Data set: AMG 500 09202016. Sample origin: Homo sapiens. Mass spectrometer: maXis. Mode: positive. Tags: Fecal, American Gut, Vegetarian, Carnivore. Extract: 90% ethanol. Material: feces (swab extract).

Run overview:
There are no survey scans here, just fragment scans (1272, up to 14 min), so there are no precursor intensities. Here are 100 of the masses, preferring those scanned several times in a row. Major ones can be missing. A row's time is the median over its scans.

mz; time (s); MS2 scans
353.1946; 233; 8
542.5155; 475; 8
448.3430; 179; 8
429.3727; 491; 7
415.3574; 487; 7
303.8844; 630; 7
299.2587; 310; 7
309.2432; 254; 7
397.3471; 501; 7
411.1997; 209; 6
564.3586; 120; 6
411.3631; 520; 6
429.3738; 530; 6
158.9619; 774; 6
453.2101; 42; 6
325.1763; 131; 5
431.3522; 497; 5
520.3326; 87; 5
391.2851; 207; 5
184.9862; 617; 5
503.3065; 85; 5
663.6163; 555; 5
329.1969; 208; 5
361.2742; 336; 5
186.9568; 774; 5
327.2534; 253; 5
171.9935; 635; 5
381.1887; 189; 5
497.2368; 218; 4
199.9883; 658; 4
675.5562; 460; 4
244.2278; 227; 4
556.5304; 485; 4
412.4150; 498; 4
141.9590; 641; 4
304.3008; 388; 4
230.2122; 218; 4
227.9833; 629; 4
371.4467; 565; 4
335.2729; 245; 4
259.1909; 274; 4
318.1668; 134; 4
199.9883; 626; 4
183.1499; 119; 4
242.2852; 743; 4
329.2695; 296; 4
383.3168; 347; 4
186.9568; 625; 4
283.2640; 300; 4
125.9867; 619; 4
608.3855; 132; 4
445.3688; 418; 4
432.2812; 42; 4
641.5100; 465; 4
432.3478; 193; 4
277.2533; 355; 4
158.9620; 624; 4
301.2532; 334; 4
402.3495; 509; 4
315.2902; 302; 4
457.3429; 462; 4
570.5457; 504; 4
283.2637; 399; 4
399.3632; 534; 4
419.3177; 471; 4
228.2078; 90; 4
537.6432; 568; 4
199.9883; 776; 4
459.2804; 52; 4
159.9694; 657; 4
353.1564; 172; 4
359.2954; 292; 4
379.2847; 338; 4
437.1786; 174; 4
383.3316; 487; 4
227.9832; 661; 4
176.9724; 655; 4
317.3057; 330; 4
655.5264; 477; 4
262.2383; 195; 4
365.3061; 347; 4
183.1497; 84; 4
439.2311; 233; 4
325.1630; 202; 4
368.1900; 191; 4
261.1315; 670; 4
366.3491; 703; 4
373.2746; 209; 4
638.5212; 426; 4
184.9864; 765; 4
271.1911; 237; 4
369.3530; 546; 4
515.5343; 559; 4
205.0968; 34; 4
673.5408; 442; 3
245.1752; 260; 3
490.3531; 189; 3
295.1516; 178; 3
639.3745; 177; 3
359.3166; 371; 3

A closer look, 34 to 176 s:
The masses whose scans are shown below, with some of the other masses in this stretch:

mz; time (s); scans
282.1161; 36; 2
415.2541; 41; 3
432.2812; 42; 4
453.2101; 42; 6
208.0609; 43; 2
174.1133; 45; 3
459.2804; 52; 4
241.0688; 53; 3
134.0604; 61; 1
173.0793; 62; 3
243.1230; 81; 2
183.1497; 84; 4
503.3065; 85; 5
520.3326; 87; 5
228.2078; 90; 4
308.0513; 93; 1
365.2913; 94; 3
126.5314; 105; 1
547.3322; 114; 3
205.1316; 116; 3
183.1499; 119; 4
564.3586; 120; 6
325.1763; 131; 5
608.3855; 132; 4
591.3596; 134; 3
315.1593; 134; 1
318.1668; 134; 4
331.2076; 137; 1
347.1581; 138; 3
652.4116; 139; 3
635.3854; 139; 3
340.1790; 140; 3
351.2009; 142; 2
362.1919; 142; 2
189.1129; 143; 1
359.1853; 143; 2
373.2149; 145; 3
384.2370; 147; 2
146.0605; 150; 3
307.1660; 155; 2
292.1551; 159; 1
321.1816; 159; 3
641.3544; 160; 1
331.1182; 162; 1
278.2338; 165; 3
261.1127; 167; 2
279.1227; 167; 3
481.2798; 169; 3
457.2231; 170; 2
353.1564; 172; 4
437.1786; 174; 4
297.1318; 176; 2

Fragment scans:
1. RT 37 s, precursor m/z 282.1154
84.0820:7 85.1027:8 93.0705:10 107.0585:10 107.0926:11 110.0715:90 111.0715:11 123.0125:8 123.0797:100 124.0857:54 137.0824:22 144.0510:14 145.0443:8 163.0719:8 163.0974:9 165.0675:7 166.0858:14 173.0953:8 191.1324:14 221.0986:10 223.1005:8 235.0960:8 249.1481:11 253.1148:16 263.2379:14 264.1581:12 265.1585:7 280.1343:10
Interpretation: By mass alone: 93.0705 C7H9+, 84.0820 C5H10N+.

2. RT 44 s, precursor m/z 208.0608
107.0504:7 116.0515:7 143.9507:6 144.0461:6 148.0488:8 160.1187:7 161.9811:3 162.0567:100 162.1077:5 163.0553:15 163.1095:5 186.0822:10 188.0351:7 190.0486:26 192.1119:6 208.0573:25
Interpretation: The ion is C10H10NO4+. A better scan would help confirm this.

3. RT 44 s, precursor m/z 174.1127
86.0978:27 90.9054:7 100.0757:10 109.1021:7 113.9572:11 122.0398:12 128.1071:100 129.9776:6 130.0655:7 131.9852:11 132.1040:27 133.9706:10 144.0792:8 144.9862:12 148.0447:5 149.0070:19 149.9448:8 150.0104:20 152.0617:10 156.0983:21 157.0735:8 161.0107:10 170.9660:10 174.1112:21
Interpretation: Peaks explained: 128.1071 C7H14NO+, 100.0757 C5H10NO+. Ion C8H16NO3+, likely [M+H]+ of C8H15NO3; structure open.

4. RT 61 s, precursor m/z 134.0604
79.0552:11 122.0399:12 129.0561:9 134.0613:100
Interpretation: Best ion formula, uncertain: C8H8NO+.

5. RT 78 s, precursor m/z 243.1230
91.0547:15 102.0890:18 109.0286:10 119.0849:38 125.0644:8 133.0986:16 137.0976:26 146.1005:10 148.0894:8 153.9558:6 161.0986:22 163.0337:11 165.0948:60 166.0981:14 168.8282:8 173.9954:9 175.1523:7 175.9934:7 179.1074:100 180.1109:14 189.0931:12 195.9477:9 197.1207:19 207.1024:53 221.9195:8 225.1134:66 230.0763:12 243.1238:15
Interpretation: Ion C12H19O5+, likely [M+H]+ of C12H18O5; structure open. A better scan would help confirm this. (p = 0.72).
Structure candidates for C12H18O5 [M+H]+, most likely first: O=C(O)CCC12CCCCC1(O)OC(=O)CC2 (0.27); COC(=O)C1(C)CCC(=O)C1(C)CCC(=O)O (0.08); O=C(O)CCC1(CCC(=O)O)CCCCC1=O (0.05); other (0.60)

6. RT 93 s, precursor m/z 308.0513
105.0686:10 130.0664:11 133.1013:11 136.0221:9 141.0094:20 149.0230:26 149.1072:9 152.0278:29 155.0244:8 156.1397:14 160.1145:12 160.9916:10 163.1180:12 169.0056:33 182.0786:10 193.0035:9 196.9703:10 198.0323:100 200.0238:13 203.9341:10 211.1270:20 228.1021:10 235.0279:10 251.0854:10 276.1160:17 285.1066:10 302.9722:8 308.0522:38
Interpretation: Peaks explained: 198.0323 C9H9ClNO2+, 169.0056 C8H6ClO2+. Likely Clopidogrel carboxylic acid, O=C(O)C(c1ccccc1Cl)N1CCc2sccc2C1 or a close isomer (C15H14ClNO2S, [M+H]+). (p = 0.75).
Structure candidates for C15H14ClNO2S [M+H]+, most likely first: Clopidogrel carboxylic acid, O=C(O)C(c1ccccc1Cl)N1CCc2sccc2C1 (0.42); O=C(O)C(c1ccc(Cl)cc1)N1CCc2sccc2C1 (in silico) (0.09); other (0.49)

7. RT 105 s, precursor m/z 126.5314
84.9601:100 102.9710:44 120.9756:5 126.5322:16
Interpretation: Likely inorganic or metal-containing ion. (p = 0.80)

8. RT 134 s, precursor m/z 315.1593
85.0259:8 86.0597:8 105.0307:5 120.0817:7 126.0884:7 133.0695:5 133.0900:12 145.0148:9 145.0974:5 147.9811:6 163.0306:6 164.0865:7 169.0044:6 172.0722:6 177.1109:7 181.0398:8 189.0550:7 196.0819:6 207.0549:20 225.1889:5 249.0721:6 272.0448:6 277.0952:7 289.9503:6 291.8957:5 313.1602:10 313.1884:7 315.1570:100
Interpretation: By mass alone: 145.0974 C6H13N2O2+, 120.0817 C8H10N+, 86.0597 C4H8NO+. Possible markers: 120.0817 (phenylalanine immonium).

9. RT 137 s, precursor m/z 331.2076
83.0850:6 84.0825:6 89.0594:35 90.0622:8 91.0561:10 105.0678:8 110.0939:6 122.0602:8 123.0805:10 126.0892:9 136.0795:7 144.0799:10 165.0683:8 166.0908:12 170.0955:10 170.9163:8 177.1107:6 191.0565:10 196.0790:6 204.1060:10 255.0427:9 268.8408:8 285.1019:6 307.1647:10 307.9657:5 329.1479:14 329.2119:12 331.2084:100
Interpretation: By mass alone: 89.0594 C4H9O2+, 83.0850 C6H11+. Possible markers: 89.0594 (polyethylene glycol unit).

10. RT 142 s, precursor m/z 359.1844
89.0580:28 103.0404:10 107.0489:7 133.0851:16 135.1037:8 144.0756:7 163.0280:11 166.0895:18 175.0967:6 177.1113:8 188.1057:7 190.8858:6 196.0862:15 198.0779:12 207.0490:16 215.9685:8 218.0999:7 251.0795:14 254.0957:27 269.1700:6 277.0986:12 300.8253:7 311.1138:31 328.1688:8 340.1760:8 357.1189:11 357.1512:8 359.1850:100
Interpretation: Best ion formula, uncertain: C21H27O5+. A better scan would help confirm this.

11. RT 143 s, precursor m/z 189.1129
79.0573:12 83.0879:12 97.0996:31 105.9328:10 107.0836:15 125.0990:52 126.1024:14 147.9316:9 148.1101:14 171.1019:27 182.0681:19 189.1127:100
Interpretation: The ion is C9H17O4+. A better scan would help confirm this.

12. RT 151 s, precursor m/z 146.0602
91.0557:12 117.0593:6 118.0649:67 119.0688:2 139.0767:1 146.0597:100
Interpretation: The ion is C9H8NO+. A better scan would help confirm this. (p = 0.96)

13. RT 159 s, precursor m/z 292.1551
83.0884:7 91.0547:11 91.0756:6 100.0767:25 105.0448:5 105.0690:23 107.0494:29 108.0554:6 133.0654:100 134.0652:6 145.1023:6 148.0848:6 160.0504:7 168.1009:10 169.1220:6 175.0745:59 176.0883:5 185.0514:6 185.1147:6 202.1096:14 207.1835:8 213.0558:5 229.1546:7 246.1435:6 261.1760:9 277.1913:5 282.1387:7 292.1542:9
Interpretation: Fragments: 133.0654 C9H9O+, 107.0494 C7H7O+, 100.0767 C5H10NO+. Ion C16H22NO4+, likely [M+H]+ of C16H21NO4; structure open. (p = 0.86)

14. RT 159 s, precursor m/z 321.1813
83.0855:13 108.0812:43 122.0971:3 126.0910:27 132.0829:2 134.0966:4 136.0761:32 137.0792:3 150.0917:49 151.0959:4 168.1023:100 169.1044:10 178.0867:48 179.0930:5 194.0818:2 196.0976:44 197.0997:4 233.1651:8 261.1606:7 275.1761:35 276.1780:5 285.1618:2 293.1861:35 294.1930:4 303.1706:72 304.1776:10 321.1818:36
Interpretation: Fragment formulas: 303.1706 C17H23N2O3+, 168.1023 C9H14NO2+, 150.0917 C9H12NO+. The ion is C17H25N2O4+. (p = 1.00)

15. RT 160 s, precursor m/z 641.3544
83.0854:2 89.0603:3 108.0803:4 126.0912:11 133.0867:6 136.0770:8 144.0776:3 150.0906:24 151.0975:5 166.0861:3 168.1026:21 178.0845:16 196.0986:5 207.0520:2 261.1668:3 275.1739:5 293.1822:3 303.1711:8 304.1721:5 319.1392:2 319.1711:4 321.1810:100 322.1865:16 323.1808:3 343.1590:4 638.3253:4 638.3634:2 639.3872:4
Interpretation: Best ion formula, uncertain: C34H49N4O8+. Another ion of the same compound would help confirm this. (p = 0.69)

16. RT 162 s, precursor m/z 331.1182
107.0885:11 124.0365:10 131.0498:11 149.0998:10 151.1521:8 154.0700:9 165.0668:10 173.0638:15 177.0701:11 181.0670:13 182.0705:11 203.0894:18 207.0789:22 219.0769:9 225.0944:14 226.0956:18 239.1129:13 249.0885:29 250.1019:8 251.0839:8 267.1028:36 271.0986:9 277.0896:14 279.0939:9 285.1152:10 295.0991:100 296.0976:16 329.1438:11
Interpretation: Fragment formulas: 295.0991 C18H15O4+, 267.1028 C17H15O3+. Best ion formula, uncertain: C18H19O6+.

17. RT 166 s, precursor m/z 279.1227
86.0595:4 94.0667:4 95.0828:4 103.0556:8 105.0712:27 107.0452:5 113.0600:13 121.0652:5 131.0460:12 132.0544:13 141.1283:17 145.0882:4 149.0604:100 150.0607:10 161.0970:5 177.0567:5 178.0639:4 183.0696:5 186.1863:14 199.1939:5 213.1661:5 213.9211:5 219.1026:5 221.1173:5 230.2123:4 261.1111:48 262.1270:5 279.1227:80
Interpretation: Fragments: 149.0604 C9H9O2+, 121.0652 C8H9O+, 113.0600 C6H9O2+, 105.0712 C8H9+. Ion C15H19O5+, likely [M+H]+ of C15H18O5; structure open. (p = 0.74)

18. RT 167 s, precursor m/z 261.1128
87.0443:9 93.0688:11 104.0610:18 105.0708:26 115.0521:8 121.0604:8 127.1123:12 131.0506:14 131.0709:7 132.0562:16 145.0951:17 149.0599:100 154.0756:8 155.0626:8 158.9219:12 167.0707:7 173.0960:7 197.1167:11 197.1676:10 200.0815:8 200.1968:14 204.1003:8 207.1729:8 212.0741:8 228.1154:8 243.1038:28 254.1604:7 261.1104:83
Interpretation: Elutes with scan 17, and together they fit one molecule, C15H18O5, as [M+H]+ there and [M+H-H2O]+ here. From this scan alone: Tentative formulas, best first: C15H17O4+, score 0.94. Assuming C15H17O4+: fragments: 243.1038 C15H15O3+, 149.0599 C9H9O2+, 131.0506 C9H7O+, 105.0708 C8H9+.

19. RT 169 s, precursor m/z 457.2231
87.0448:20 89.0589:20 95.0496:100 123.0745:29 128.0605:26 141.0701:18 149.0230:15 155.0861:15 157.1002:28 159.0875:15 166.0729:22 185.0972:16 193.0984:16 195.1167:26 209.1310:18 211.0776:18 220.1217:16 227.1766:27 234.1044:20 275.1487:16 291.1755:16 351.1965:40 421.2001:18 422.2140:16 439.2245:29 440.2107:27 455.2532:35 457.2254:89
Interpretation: Assigned product ions: 351.1965 C23H27O3+, 195.1167 C15H15+, 95.0496 C6H7O+. Best ion formula, uncertain: C26H33O7+.

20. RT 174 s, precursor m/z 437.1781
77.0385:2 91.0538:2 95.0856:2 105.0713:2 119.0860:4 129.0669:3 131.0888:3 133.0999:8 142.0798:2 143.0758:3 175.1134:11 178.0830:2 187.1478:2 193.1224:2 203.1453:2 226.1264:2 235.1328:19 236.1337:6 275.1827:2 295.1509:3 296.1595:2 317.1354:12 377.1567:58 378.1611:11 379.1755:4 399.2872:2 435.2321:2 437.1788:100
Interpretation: Assigned ions: 377.1567 C18H26NaO7+, 317.1354 C16H22NaO5+, 235.1328 C14H19O3+, 175.1134 C12H15O+. Ion C20H30NaO9+, likely [M+Na]+ of C20H30O9; structure open. (p = 0.96).
Structure candidates for C20H30O9 [M+Na]+, most likely first: C=C(CCOC(C)=O)CC1CC(OC(C)=O)C(OC(C)=O)C(CCOC(C)=O)O1 (0.11); CC(=O)OC(C)CC(CC(CC1CC2CC(CC(=O)O2)O1)OC(C)=O)OC(C)=O (in silico) (0.09); CC(=O)OC(C)CC(CC(CC1CC(OC(C)=O)C=CO1)OC(C)=O)OC(C)=O (in silico) (0.05); C=CC(CC(COC(C)=O)OC(C)=O)OC(C=C)CC(COC(C)=O)OC(C)=O (0.04); other (0.71)

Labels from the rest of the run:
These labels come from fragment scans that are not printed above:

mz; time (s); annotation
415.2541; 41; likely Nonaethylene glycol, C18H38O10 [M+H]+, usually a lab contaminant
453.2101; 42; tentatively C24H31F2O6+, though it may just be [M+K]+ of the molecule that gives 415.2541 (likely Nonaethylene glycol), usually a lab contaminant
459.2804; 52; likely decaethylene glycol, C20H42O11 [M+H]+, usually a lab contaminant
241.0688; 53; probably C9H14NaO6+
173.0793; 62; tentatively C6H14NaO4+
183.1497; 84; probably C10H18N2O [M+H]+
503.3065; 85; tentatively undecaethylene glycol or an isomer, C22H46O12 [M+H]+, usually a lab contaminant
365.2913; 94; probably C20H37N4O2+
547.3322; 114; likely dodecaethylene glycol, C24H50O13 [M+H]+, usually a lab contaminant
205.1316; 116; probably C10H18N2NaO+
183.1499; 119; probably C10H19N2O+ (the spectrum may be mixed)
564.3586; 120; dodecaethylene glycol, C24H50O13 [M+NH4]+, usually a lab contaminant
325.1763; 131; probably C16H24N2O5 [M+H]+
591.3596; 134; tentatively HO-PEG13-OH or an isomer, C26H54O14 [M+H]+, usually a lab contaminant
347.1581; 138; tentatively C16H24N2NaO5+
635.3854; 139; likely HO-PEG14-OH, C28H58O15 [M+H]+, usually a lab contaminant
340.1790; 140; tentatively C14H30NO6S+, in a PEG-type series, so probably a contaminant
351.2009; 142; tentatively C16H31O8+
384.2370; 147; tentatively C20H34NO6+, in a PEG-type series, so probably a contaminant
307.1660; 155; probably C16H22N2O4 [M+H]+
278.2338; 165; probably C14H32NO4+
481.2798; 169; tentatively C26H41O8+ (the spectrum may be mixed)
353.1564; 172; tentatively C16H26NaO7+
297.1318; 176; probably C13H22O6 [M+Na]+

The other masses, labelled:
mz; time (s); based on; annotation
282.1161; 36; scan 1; not assigned
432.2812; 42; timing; probably [M+NH4]+ of the molecule that gives 415.2541 (likely Nonaethylene glycol), usually a lab contaminant
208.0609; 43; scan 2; probably C10H10NO4+
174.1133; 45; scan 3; probably C8H15NO3 [M+H]+
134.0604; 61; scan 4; tentatively C8H8NO+
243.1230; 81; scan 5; probably C12H18O5 [M+H]+
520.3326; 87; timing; probably [M+NH4]+ of the molecule that gives 503.3065 (tentatively undecaethylene glycol or an isomer), usually a lab contaminant
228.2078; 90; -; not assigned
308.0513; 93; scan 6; likely Clopidogrel carboxylic acid or an isomer, C15H14ClNO2S [M+H]+
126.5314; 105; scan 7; probably an inorganic or metal-containing ion
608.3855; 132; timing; probably [M+NH4]+ of the molecule that gives 591.3596 (tentatively HO-PEG13-OH or an isomer), usually a lab contaminant
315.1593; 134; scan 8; not assigned
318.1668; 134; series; probably an ethoxylated polymer, in a series 44.026 Da apart in neutral mass
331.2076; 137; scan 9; not assigned
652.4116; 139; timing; probably [M+NH4]+ of the molecule that gives 635.3854 (likely HO-PEG14-OH), usually a lab contaminant
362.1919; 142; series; probably an ethoxylated polymer, in a series 44.026 Da apart in neutral mass
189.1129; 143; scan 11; probably C9H17O4+
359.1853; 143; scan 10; tentatively C21H27O5+
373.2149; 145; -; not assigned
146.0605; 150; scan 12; probably C9H8NO+
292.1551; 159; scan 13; probably C16H21NO4 [M+H]+
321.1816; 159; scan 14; C17H25N2O4+
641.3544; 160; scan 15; tentatively C34H49N4O8+
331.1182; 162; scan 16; tentatively C18H19O6+
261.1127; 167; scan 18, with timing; probably [M+H-H2O]+ of the molecule that gives 279.1227 (C15H18O5)
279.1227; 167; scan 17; probably C15H18O5 [M+H]+
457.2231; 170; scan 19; tentatively C26H33O7+
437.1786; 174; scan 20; probably C20H30O9 [M+Na]+

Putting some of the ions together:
- At 41 s, 2 masses probably come from one molecule, likely Nonaethylene glycol (C18H38O10), usually a lab contaminant: 415.2541 [M+H]+ and 432.2812 [M+NH4]+.
- At 85 s, 2 masses probably come from one molecule, tentatively undecaethylene glycol or an isomer (C22H46O12), usually a lab contaminant: 503.3065 [M+H]+ and 520.3326 [M+NH4]+.
- At 134 s, 2 masses probably come from one molecule, tentatively HO-PEG13-OH or an isomer (C26H54O14), usually a lab contaminant: 591.3596 [M+H]+ and 608.3855 [M+NH4]+.
- At 139 s, 2 masses probably come from one molecule, likely HO-PEG14-OH (C28H58O15), usually a lab contaminant: 635.3854 [M+H]+ and 652.4116 [M+NH4]+.
- At 167 s, 2 masses probably come from one molecule, C15H18O5: 279.1227 [M+H]+ and 261.1127 [M+H-H2O]+.